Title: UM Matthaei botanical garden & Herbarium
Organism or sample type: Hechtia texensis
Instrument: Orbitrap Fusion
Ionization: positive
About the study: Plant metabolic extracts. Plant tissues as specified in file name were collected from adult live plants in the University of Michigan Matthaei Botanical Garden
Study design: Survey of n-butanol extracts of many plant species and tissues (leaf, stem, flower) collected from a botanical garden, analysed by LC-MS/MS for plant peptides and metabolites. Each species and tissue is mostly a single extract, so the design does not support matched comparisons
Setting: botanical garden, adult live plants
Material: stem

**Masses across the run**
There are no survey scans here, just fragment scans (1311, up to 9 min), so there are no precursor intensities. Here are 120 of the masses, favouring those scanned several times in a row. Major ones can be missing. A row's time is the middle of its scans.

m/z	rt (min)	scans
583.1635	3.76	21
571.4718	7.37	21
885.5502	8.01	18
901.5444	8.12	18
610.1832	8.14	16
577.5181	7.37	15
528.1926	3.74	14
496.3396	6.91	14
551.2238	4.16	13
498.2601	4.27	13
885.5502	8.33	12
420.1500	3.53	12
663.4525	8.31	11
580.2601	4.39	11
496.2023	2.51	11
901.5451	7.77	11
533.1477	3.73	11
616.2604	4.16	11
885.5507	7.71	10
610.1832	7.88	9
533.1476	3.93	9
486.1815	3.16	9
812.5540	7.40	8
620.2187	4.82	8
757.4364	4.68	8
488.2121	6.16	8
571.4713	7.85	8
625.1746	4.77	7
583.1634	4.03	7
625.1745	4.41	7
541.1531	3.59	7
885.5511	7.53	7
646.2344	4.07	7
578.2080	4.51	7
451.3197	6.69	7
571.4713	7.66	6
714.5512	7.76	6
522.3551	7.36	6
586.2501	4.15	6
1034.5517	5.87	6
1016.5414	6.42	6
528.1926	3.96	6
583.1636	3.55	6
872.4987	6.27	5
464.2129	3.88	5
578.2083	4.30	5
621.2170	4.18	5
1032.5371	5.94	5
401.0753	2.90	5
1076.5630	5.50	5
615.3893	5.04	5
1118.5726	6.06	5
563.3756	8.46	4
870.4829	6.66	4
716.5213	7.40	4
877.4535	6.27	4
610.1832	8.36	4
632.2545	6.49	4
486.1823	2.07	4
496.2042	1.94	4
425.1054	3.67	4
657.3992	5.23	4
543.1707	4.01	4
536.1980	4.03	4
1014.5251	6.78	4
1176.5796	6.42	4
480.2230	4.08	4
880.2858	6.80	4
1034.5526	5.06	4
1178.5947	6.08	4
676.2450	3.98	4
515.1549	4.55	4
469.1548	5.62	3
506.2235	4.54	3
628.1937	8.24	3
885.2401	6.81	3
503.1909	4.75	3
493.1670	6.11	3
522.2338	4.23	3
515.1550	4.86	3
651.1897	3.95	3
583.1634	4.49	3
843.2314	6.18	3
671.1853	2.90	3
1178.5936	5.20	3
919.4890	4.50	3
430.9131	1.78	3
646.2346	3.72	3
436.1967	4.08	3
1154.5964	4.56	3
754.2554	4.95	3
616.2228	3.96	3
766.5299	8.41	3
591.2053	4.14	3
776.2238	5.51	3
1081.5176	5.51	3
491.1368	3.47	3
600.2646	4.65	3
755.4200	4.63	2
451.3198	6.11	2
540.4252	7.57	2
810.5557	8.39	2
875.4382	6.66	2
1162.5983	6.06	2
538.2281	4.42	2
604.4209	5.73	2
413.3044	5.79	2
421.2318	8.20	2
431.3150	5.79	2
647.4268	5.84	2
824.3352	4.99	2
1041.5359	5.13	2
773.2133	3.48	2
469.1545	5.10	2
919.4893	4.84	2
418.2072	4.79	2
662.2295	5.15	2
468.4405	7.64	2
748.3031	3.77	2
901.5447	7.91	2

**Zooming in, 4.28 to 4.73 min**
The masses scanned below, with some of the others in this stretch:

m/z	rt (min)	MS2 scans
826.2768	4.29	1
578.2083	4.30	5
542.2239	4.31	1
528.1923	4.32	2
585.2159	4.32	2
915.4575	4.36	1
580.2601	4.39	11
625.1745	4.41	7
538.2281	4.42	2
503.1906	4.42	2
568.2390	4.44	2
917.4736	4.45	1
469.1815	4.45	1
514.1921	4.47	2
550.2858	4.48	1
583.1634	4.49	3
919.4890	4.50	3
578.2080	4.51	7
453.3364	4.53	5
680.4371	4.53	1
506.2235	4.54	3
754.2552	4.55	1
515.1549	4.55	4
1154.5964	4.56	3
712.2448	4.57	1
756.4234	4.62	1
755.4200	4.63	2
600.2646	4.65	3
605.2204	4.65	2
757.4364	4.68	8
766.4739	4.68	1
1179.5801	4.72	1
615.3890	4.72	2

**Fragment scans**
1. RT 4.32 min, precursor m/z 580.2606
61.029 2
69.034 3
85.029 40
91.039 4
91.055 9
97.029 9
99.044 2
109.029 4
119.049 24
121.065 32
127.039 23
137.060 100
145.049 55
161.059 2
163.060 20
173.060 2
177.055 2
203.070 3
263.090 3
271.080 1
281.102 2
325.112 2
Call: Ion C25H42NO14+, likely [M+NH4]+ of C25H38O14; structure open. Confidence 0.99.
Peak formulas, by exact mass:
85.029 = C4H5O2+
91.055 = C7H7+
97.029 = C5H5O2+
119.049 = C8H7O+
121.065 = C8H9O+
127.039 = C6H7O3+
137.060 = C8H9O2+
145.049 = C6H9O4+
163.060 = C6H11O5+

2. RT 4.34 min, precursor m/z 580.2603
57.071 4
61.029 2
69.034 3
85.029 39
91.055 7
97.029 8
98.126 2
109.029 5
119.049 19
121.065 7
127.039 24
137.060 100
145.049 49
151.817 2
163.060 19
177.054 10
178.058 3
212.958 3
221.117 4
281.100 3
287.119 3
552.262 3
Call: Ion C25H42NO14+, likely [M+NH4]+ of C25H38O14; structure open. Confidence 0.97.
Peak formulas, by exact mass:
85.029 = C4H5O2+
91.055 = C7H7+
97.029 = C5H5O2+
109.029 = C6H5O2+
119.049 = C8H7O+
121.065 = C8H9O+
127.039 = C6H7O3+
137.060 = C8H9O2+
145.049 = C6H9O4+
163.060 = C6H11O5+
177.054 = C10H9O3+
221.117 = C13H17O3+

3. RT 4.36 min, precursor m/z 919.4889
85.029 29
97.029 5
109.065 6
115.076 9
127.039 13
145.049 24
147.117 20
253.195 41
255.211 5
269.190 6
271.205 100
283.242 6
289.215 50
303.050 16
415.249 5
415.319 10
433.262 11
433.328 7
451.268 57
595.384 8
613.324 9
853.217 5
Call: Composition C45H75O19+; not identified further. Confidence 0.99. Class: Steroids and steroid derivatives.
Peak formulas, by exact mass:
85.029 = C4H5O2+
97.029 = C5H5O2+
109.065 = C7H9O+
115.076 = C6H11O2+
127.039 = C6H7O3+
145.049 = C6H9O4+
147.117 = C11H15+
253.195 = C19H25+
255.211 = C19H27+
269.190 = C19H25O+
271.205 = C19H27O+
283.242 = C21H31+
289.215 = C19H29O2+
303.050 = C15H11O7+
415.249 = C25H35O5+
415.319 = C27H43O3+
451.268 = C25H39O7+
595.384 = C33H55O9+
613.324 = C31H49O12+
Ranked candidates for C45H74O19 [M+H]+:
4% CC(CCC1(O)OC2CC3C4CC=C5CC(OC6OC(CO)C(OC7OC(CO)C(O)C(O)C7O)C(O)C6O)CCC5(C)C4CCC3(C)C2C1C)COC1OC(CO)C(O)C(O)C1O
4% Melongoside O, CC(CCC1(O)OC2CC3C4CC=C5CC(OC6OC(CO)C(O)C(OC7OC(CO)C(O)C(O)C7O)C6O)CCC5(C)C4CCC3(C)C2C1C)COC1OC(CO)C(O)C(O)C1O
3% CC(CCC1(O)OC2CC3C4CC=C5CC(OC6OC(CO)C(O)C(O)C6OC6OC(CO)C(O)C(O)C6O)CCC5(C)C4CCC3(C)C2C1C)COC1OC(CO)C(O)C(O)C1O
89% not listed

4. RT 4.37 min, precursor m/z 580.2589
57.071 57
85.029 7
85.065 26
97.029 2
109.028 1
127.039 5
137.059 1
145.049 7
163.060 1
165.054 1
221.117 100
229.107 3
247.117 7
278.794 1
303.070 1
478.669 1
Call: Ion C25H42NO14+, likely [M+NH4]+ of C25H38O14; structure open. Confidence 0.99.
Peak formulas, by exact mass:
57.071 = C4H9+
85.029 = C4H5O2+
85.065 = C5H9O+
127.039 = C6H7O3+
145.049 = C6H9O4+
221.117 = C13H17O3+
247.117 = C11H19O6+

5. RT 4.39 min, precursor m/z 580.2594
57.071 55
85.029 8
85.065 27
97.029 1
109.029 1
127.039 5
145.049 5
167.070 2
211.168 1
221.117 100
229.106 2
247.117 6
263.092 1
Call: Ion C25H42NO14+, likely [M+NH4]+ of C25H38O14; structure open. Confidence 0.99.
Peak formulas, by exact mass:
57.071 = C4H9+
85.029 = C4H5O2+
85.065 = C5H9O+
127.039 = C6H7O3+
145.049 = C6H9O4+
221.117 = C13H17O3+
247.117 = C11H19O6+

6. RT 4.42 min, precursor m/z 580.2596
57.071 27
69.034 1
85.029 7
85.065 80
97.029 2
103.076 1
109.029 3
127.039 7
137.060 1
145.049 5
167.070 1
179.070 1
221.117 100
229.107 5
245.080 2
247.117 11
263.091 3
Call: Ion C25H42NO14+, likely [M+NH4]+ of C25H38O14; structure open. Confidence 0.99.
Peak formulas, by exact mass:
57.071 = C4H9+
85.029 = C4H5O2+
85.065 = C5H9O+
127.039 = C6H7O3+
145.049 = C6H9O4+
221.117 = C13H17O3+
229.107 = C11H17O5+
247.117 = C11H19O6+

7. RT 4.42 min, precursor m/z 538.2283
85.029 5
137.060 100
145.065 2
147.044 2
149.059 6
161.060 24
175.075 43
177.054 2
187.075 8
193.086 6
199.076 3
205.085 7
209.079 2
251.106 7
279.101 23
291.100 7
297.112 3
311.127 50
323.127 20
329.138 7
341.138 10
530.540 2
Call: Formula C26H32O11, ion [M+NH4]+. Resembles Dehydrodiconiferyl alcohol 4-O-beta-D-glucopyranoside (COc1cc(C2Oc3c(OC)cc(C=CCO)cc3C2CO)ccc1OC1OC(CO)C(O)C(O)C1O) but not peak for peak; possibly an isomer. (Phenylpropanoids and polyketides / 2-arylbenzofuran flavonoids).
Peak formulas, by exact mass:
85.029 = C4H5O2+
137.060 = C8H9O2+
147.044 = C9H7O2+
149.059 = C9H9O2+
161.060 = C10H9O2+
175.075 = C11H11O2+
187.075 = C12H11O2+
193.086 = C11H13O3+
199.076 = C13H11O2+
205.085 = C12H13O3+
251.106 = C17H15O2+
279.101 = C18H15O3+
291.100 = C19H15O3+
311.127 = C19H19O4+
329.138 = C19H21O5+
341.138 = C20H21O5+

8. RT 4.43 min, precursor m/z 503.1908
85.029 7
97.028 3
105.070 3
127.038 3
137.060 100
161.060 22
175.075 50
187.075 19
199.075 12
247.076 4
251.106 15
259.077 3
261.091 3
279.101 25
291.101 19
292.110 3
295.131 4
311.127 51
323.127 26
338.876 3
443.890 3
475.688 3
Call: Appears at about the same time as scan 7, and together they fit one molecule, C26H32O11, as [M+NH4]+ there and [M+H-H2O]+ here. So this ion is probably C26H31O10+.
Peak formulas, by exact mass:
85.029 = C4H5O2+
137.060 = C8H9O2+
161.060 = C10H9O2+
175.075 = C11H11O2+
187.075 = C12H11O2+
199.075 = C13H11O2+
251.106 = C17H15O2+
279.101 = C18H15O3+
291.101 = C19H15O3+
311.127 = C19H19O4+
323.127 = C20H19O4+

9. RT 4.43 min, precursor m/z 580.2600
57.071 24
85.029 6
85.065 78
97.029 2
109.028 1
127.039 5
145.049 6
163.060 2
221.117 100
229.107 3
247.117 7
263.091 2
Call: Ion C25H42NO14+, likely [M+NH4]+ of C25H38O14; structure open. Confidence 0.99.
Peak formulas, by exact mass:
57.071 = C4H9+
85.029 = C4H5O2+
85.065 = C5H9O+
127.039 = C6H7O3+
145.049 = C6H9O4+
221.117 = C13H17O3+
247.117 = C11H19O6+

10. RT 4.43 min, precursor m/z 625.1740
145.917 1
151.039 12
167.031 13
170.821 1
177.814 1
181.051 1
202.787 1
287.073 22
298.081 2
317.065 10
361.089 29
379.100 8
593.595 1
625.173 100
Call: Ion C26H34NaO16+, likely [M+Na]+ of C26H34O16; structure open. Confidence 0.97. Class: Cinnamic acids and derivatives.
Peak formulas, by exact mass:
151.039 = C8H7O3+
167.031 = C6H8NaO4+
287.073 = C10H16NaO8+
317.065 = C16H13O7+
361.089 = C16H18NaO8+
379.100 = C16H20NaO9+
625.173 = C26H34NaO16+ precursor
Ranked candidates for C26H34O16 [M+Na]+:
6% COc1cc(C=CC(=O)OC2C(O)C(CO)OC2(CO)OC2OC(COC(C)=O)C(OC(C)=O)C(O)C2O)ccc1O (in silico)
5% COc1cc(C=CC(=O)OC2C(O)C(CO)OC2(CO)OC2OC(COC(C)=O)C(O)C(OC(C)=O)C2O)ccc1O (in silico)
5% COc1cc(C=CC(=O)OC2C(O)C(CO)OC2(CO)OC2OC(COC(C)=O)C(O)C(O)C2OC(C)=O)ccc1O (in silico)
84% not listed

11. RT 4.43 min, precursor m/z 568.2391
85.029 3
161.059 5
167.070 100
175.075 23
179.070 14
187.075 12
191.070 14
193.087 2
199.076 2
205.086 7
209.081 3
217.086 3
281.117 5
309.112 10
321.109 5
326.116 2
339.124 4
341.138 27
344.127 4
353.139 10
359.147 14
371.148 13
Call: Tentatively Scorzonoside, COc1cc(C2Oc3c(OC)cc(C=CCO)cc3C2CO)cc(OC)c1OC1OC(CO)C(O)C(O)C1O or a related isomer (C27H34O12, [M+NH4]+). Confidence 0.52. Class: 2-arylbenzofuran flavonoids.
Peak formulas, by exact mass:
161.059 = C10H9O2+
167.070 = C9H11O3+
175.075 = C11H11O2+
179.070 = C10H11O3+
187.075 = C12H11O2+
191.070 = C11H11O3+
205.086 = C12H13O3+
281.117 = C18H17O3+
309.112 = C19H17O4+
341.138 = C20H21O5+
371.148 = C21H23O6+
Ranked candidates for C27H34O12 [M+NH4]+:
13% Scorzonoside, COc1cc(C2Oc3c(OC)cc(C=CCO)cc3C2CO)cc(OC)c1OC1OC(CO)C(O)C(O)C1O
4% COc1cc(C2Oc3c(OC)cc(C=CCO)cc3C2COC2OC(CO)C(O)C(O)C2O)cc(OC)c1O
83% not listed

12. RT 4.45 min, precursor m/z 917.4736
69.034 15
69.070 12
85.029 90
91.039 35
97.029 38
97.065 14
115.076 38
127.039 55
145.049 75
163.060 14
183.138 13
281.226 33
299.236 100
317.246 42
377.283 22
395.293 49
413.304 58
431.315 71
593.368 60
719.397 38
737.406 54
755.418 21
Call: Tentatively CC1CCC2(OC1)OC1CC3C4CCC5CC(OC6OC(CO)C(OC7OC(CO)C(OC8OC(CO)C(O)C(O)C8O)C(O)C7O)C(O)C6O)CCC5(C)C4CC(=O)C3(C)C1C2C or a related isomer (C45H72O19, [M+H]+). Confidence 0.50.
Peak formulas, by exact mass:
69.034 = C4H5O+
69.070 = C5H9+
85.029 = C4H5O2+
91.039 = C3H7O3+
97.029 = C5H5O2+
97.065 = C6H9O+
115.076 = C6H11O2+
127.039 = C6H7O3+
145.049 = C6H9O4+
163.060 = C6H11O5+
183.138 = C11H19O2+
281.226 = C21H29+
299.236 = C21H31O+
317.246 = C21H33O2+
377.283 = C27H37O+
395.293 = C27H39O2+
413.304 = C27H41O3+
431.315 = C27H43O4+
593.368 = C33H53O9+
719.397 = C39H59O12+
755.418 = C39H63O14+

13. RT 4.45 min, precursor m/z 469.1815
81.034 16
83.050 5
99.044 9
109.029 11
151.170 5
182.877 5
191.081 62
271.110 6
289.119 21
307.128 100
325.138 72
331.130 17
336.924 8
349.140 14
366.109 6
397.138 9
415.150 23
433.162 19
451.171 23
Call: Tentative composition C21H29N2O10+. Confidence 0.85.
Peak formulas, by exact mass:
81.034 = C5H5O+
83.050 = C5H7O+
99.044 = C5H7O2+
109.029 = C6H5O2+
191.081 = C10H11N2O2+
289.119 = C15H17N2O4+
307.128 = C15H19N2O5+
325.138 = C15H21N2O6+
331.130 = C17H19N2O5+
349.140 = C17H21N2O6+
397.138 = C21H21N2O6+
415.150 = C21H23N2O7+ (loss of 3 H2O)
433.162 = C21H25N2O8+ (loss of 2 H2O)
451.171 = C21H27N2O9+ (loss of H2O)

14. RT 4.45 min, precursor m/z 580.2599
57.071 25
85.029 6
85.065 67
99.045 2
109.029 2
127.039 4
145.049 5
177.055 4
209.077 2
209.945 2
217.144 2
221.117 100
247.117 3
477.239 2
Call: Ion C25H42NO14+, likely [M+NH4]+ of C25H38O14; structure open. Confidence 0.99.
Peak formulas, by exact mass:
57.071 = C4H9+
85.029 = C4H5O2+
85.065 = C5H9O+
127.039 = C6H7O3+
145.049 = C6H9O4+
221.117 = C13H17O3+

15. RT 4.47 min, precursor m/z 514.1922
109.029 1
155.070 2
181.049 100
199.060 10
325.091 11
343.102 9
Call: Tentatively COc1cc(CO)ccc1OC1OC(COC(=O)c2cc(OC)c(O)c(OC)c2)C(O)C(O)C1O or a related isomer (C23H28O12, [M+NH4]+). Confidence 0.55. Class: Tannins.
Peak formulas, by exact mass:
181.049 = C9H9O4+
199.060 = C9H11O5+
325.091 = C15H17O8+
343.102 = C15H19O9+

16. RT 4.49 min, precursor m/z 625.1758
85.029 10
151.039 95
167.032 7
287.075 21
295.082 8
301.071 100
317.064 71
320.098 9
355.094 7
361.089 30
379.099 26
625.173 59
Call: Composition C28H33O16+; not identified further. Confidence 0.98.
Peak formulas, by exact mass:
85.029 = C4H5O2+
151.039 = C8H7O3+
295.082 = C14H15O7+
301.071 = C16H13O6+
625.173 = C28H33O16+ precursor

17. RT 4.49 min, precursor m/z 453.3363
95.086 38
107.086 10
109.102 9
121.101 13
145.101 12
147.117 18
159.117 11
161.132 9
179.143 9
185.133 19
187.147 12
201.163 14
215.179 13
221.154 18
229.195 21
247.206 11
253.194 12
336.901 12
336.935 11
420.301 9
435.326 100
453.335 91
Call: Composition C30H45O3+; not identified further. Confidence 1.00.
Peak formulas, by exact mass:
95.086 = C7H11+
107.086 = C8H11+
109.102 = C8H13+
121.101 = C9H13+
145.101 = C11H13+
147.117 = C11H15+
159.117 = C12H15+
161.132 = C12H17+
179.143 = C12H19O+
185.133 = C14H17+
201.163 = C15H21+
215.179 = C16H23+
221.154 = C14H21O2+
229.195 = C17H25+
247.206 = C17H27O+
253.194 = C19H25+
435.326 = C30H43O2+ (loss of H2O)
453.335 = C30H45O3+ precursor

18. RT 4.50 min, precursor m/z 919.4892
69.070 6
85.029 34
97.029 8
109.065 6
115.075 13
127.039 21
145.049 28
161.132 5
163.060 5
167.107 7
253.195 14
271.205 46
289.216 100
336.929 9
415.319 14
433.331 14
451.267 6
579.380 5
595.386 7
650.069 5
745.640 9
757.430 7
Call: Composition C45H75O19+; not identified further. Confidence 0.99. Class: Steroids and steroid derivatives.
Peak formulas, by exact mass:
69.070 = C5H9+
85.029 = C4H5O2+
97.029 = C5H5O2+
109.065 = C7H9O+
115.075 = C6H11O2+
127.039 = C6H7O3+
145.049 = C6H9O4+
161.132 = C12H17+
163.060 = C6H11O5+
167.107 = C10H15O2+
253.195 = C19H25+
271.205 = C19H27O+
289.216 = C19H29O2+
415.319 = C27H43O3+
433.331 = C27H45O4+
451.267 = C25H39O7+
595.386 = C33H55O9+
Ranked candidates for C45H74O19 [M+H]+:
4% CC(CCC1(O)OC2CC3C4CC=C5CC(OC6OC(CO)C(OC7OC(CO)C(O)C(O)C7O)C(O)C6O)CCC5(C)C4CCC3(C)C2C1C)COC1OC(CO)C(O)C(O)C1O
4% Melongoside O, CC(CCC1(O)OC2CC3C4CC=C5CC(OC6OC(CO)C(O)C(OC7OC(CO)C(O)C(O)C7O)C6O)CCC5(C)C4CCC3(C)C2C1C)COC1OC(CO)C(O)C(O)C1O
3% CC(CCC1(O)OC2CC3C4CC=C5CC(OC6OC(CO)C(O)C(O)C6OC6OC(CO)C(O)C(O)C6O)CCC5(C)C4CCC3(C)C2C1C)COC1OC(CO)C(O)C(O)C1O
89% not listed

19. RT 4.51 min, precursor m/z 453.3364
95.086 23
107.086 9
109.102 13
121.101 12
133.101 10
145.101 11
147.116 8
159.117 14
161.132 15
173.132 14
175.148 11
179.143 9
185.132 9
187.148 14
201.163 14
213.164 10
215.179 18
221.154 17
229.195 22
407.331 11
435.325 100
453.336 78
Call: Composition C30H45O3+; not identified further. Confidence 1.00.
Peak formulas, by exact mass:
95.086 = C7H11+
107.086 = C8H11+
109.102 = C8H13+
121.101 = C9H13+
133.101 = C10H13+
145.101 = C11H13+
147.116 = C11H15+
159.117 = C12H15+
161.132 = C12H17+
173.132 = C13H17+
175.148 = C13H19+
179.143 = C12H19O+
185.132 = C14H17+
187.148 = C14H19+
201.163 = C15H21+
213.164 = C16H21+
215.179 = C16H23+
221.154 = C14H21O2+
229.195 = C17H25+
407.331 = C29H43O+ (loss of CH2O2)
435.325 = C30H43O2+ (loss of H2O)
453.336 = C30H45O3+ precursor

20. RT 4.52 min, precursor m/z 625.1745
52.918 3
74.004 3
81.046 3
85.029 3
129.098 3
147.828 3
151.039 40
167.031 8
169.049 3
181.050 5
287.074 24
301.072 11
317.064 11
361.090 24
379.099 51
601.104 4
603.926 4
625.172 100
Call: Ion C26H34NaO16+, likely [M+Na]+ of C26H34O16; structure open. Confidence 0.93. Class: Cinnamic acids and derivatives.
Peak formulas, by exact mass:
85.029 = C4H5O2+
151.039 = C8H7O3+
167.031 = C6H8NaO4+
169.049 = C8H9O4+
181.050 = C9H9O4+
287.074 = C10H16NaO8+
301.072 = C16H13O6+
361.090 = C16H18NaO8+
379.099 = C16H20NaO9+
625.172 = C26H34NaO16+ precursor
Ranked candidates for C26H34O16 [M+Na]+:
6% COc1cc(C=CC(=O)OC2C(O)C(CO)OC2(CO)OC2OC(COC(C)=O)C(OC(C)=O)C(O)C2O)ccc1O (in silico)
5% COc1cc(C=CC(=O)OC2C(O)C(CO)OC2(CO)OC2OC(COC(C)=O)C(O)C(OC(C)=O)C2O)ccc1O (in silico)
5% COc1cc(C=CC(=O)OC2C(O)C(CO)OC2(CO)OC2OC(COC(C)=O)C(O)C(O)C2OC(C)=O)ccc1O (in silico)
84% not listed

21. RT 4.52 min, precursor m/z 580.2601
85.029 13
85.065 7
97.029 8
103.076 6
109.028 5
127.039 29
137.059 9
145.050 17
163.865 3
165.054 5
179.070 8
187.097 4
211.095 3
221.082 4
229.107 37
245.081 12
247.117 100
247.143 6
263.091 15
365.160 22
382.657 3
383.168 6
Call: Ion C25H42NO14+, likely [M+NH4]+ of C25H38O14; structure open. Confidence 0.99.
Peak formulas, by exact mass:
85.029 = C4H5O2+
85.065 = C5H9O+
97.029 = C5H5O2+
103.076 = C5H11O2+
109.028 = C6H5O2+
127.039 = C6H7O3+
137.059 = C8H9O2+
145.050 = C6H9O4+
165.054 = C9H9O3+
179.070 = C10H11O3+
187.097 = C9H15O4+
221.082 = C12H13O4+
229.107 = C11H17O5+
245.081 = C14H13O4+
247.117 = C11H19O6+
263.091 = C14H15O5+
383.168 = C19H27O8+

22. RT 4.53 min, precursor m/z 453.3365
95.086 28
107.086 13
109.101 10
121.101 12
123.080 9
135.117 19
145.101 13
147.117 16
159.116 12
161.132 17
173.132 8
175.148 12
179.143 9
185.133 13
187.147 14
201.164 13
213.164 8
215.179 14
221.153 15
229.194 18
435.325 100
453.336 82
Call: Composition C30H45O3+; not identified further. Confidence 1.00.
Peak formulas, by exact mass:
95.086 = C7H11+
107.086 = C8H11+
109.101 = C8H13+
121.101 = C9H13+
123.080 = C8H11O+
135.117 = C10H15+
145.101 = C11H13+
147.117 = C11H15+
159.116 = C12H15+
161.132 = C12H17+
173.132 = C13H17+
175.148 = C13H19+
179.143 = C12H19O+
185.133 = C14H17+
187.147 = C14H19+
201.164 = C15H21+
213.164 = C16H21+
215.179 = C16H23+
221.153 = C14H21O2+
229.194 = C17H25+
435.325 = C30H43O2+ (loss of H2O)
453.336 = C30H45O3+ precursor

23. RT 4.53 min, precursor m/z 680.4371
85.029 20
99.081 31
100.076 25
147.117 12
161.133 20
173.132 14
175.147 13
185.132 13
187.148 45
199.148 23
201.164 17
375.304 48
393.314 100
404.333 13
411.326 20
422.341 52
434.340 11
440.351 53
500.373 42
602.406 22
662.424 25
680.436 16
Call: Tentative composition C37H62NO10+. Confidence 0.78.
Peak formulas, by exact mass:
85.029 = C4H5O2+
99.081 = C6H11O+
100.076 = C5H10NO+
147.117 = C11H15+
161.133 = C12H17+
173.132 = C13H17+
175.147 = C13H19+
185.132 = C14H17+
187.148 = C14H19+
199.148 = C15H19+
201.164 = C15H21+
393.314 = C28H41O+
411.326 = C28H43O2+
422.341 = C29H44NO+
434.340 = C27H46O4+•
440.351 = C29H46NO2+
500.373 = C31H50NO4+
602.406 = C35H56NO7+ (loss of C2H6O3)
662.424 = C37H60NO9+ (loss of H2O)
680.436 = C37H62NO10+ precursor

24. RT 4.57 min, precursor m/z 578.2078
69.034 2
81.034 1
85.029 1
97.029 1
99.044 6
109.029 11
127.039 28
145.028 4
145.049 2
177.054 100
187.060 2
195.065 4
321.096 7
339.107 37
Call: Tentatively COc1cc(C=CC(=O)OCC2OC(CO)(OC3OC(COC(C)=O)C(O)C(O)C3O)C(O)C2O)ccc1O or a related isomer (C24H32O15, [M+NH4]+). Confidence 0.53. Class: Cinnamic acids and derivatives.
Peak formulas, by exact mass:
99.044 = C5H7O2+
109.029 = C6H5O2+
127.039 = C6H7O3+
145.028 = C9H5O2+
177.054 = C10H9O3+
321.096 = C16H17O7+
339.107 = C16H19O8+
Ranked candidates for C24H32O15 [M+NH4]+:
23% COc1cc(C=CC(=O)OCC2OC(CO)(OC3OC(COC(C)=O)C(O)C(O)C3O)C(O)C2O)ccc1O
77% not listed

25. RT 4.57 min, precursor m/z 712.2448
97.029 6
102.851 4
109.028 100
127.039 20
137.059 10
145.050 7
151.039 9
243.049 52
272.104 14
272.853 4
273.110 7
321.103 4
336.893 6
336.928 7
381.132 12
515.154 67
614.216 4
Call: Tentative composition C32H42NO17+. Confidence 0.58.
Peak formulas, by exact mass:
97.029 = C5H5O2+
109.028 = C6H5O2+
127.039 = C6H7O3+
137.059 = C8H9O2+
145.050 = C6H9O4+
151.039 = C8H7O3+
272.104 = C16H16O4+•
381.132 = C22H21O6+
515.154 = C26H27O11+
Ranked candidates for C32H38O17 [M+NH4]+:
34% COc1cc(C2C3C(=O)OCC4OC(CO)(OC5OC(CO)C(O)C(O)C5O)C(OC(=O)C3C2c2ccc(O)c(OC)c2)C4O)ccc1O
7% Sucrose 1',4'-(4,4'-dihydroxy-3,3'-dimethoxy-b-truxinate), COc1cc(C2C3C(=O)OCC4(OC5OC(CO)C(O)C(O)C5O)OC(CO)C(OC(=O)C3C2c2ccc(O)c(OC)c2)C4O)ccc1O
59% not listed

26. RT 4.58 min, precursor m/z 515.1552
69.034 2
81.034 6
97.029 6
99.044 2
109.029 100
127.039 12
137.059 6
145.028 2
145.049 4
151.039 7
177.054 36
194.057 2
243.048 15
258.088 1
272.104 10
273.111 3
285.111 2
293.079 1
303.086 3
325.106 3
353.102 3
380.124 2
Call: Low-mass fragments fit 109.029 C6H5O2+, 97.029 C5H5O2+, 81.034 C5H5O+. Ranked ion formulas (unconfirmed): C27H31O6S2+ 0.10.

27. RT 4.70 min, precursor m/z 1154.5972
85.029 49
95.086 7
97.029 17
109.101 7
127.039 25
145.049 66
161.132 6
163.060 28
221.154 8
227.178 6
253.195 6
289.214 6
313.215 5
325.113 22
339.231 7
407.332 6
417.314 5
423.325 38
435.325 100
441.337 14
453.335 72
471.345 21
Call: Ion C54H92NO25+, likely [M+NH4]+ of C54H88O25; structure open. Confidence 0.76. Class: Prenol lipids.
Peak formulas, by exact mass:
85.029 = C4H5O2+
95.086 = C7H11+
97.029 = C5H5O2+
109.101 = C8H13+
127.039 = C6H7O3+
145.049 = C6H9O4+
161.132 = C12H17+
163.060 = C6H11O5+
221.154 = C14H21O2+
253.195 = C19H25+
325.113 = C12H21O10+
339.231 = C23H31O2+
407.332 = C29H43O+
417.314 = C30H41O+
423.325 = C29H43O2+
435.325 = C30H43O2+
441.337 = C29H45O3+
453.335 = C30H45O3+
471.345 = C30H47O4+

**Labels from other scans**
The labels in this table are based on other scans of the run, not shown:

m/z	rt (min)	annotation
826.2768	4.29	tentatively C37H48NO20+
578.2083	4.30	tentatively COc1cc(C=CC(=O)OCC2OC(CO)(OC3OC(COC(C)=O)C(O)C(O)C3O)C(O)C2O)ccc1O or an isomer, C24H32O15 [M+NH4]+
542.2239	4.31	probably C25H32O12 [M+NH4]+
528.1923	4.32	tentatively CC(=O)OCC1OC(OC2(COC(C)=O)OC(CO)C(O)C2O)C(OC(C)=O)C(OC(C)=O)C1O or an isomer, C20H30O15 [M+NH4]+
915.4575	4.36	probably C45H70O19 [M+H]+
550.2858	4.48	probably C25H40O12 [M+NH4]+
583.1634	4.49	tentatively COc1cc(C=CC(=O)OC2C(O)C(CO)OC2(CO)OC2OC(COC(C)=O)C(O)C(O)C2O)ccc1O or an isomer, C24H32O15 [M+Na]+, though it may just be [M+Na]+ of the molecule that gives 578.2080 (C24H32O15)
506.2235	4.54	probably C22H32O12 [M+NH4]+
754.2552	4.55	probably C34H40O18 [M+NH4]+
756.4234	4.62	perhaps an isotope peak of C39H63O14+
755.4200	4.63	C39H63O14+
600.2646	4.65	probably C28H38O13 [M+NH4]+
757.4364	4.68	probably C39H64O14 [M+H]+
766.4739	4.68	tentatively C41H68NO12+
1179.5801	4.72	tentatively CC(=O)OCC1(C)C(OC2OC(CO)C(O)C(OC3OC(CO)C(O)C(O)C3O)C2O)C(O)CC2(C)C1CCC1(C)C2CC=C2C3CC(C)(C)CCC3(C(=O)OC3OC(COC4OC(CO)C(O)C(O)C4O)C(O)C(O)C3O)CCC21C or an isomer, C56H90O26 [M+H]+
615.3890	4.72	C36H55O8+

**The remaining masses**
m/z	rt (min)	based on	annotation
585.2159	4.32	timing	probably [M+Na]+ of the molecule that gives 580.2601 (C25H38O14)
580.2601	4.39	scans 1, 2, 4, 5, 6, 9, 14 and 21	probably C25H38O14 [M+NH4]+
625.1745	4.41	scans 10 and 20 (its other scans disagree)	probably C26H34O16 [M+Na]+
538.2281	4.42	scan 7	tentatively Dehydrodiconiferyl alcohol 4-O-beta-D-glucopyranoside or an isomer, C26H32O11 [M+NH4]+
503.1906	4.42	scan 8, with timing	probably [M+H-H2O]+ of the molecule that gives 538.2281 (C26H32O11)
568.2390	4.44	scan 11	tentatively Scorzonoside or an isomer, C27H34O12 [M+NH4]+
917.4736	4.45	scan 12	tentatively CC1CCC2(OC1)OC1CC3C4CCC5CC(OC6OC(CO)C(OC7OC(CO)C(OC8OC(CO)C(O)C(O)C8O)C(O)C7O)C(O)C6O)CCC5(C)C4CC(=O)C3(C)C1C2C or an isomer, C45H72O19 [M+H]+
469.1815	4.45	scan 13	tentatively C21H29N2O10+
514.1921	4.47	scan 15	tentatively COc1cc(CO)ccc1OC1OC(COC(=O)c2cc(OC)c(O)c(OC)c2)C(O)C(O)C1O or an isomer, C23H28O12 [M+NH4]+
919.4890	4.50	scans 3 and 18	C45H75O19+
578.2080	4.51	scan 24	tentatively COc1cc(C=CC(=O)OCC2OC(CO)(OC3OC(COC(C)=O)C(O)C(O)C3O)C(O)C2O)ccc1O or an isomer, C24H32O15 [M+NH4]+
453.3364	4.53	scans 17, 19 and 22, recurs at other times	C30H45O3+ (perhaps background, or a peak's tail)
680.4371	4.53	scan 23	tentatively C37H62NO10+
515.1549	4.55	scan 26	unlabelled
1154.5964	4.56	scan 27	probably C54H88O25 [M+NH4]+
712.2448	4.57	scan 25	tentatively C32H42NO17+
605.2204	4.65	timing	probably [M+Na]+ of the molecule that gives 600.2646 (C28H38O13)

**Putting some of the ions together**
- At 4.39 min, 2 masses probably come from one molecule, C25H38O14: 580.2601 [M+NH4]+ and 585.2159 [M+Na]+.
- At 4.42 min, 2 masses probably come from one molecule, tentatively Dehydrodiconiferyl alcohol 4-O-beta-D-glucopyranoside or an isomer (C26H32O11): 538.2281 [M+NH4]+ and 503.1906 [M+H-H2O]+.
- At 4.65 min, 2 masses probably come from one molecule, C28H38O13: 600.2646 [M+NH4]+ and 605.2204 [M+Na]+.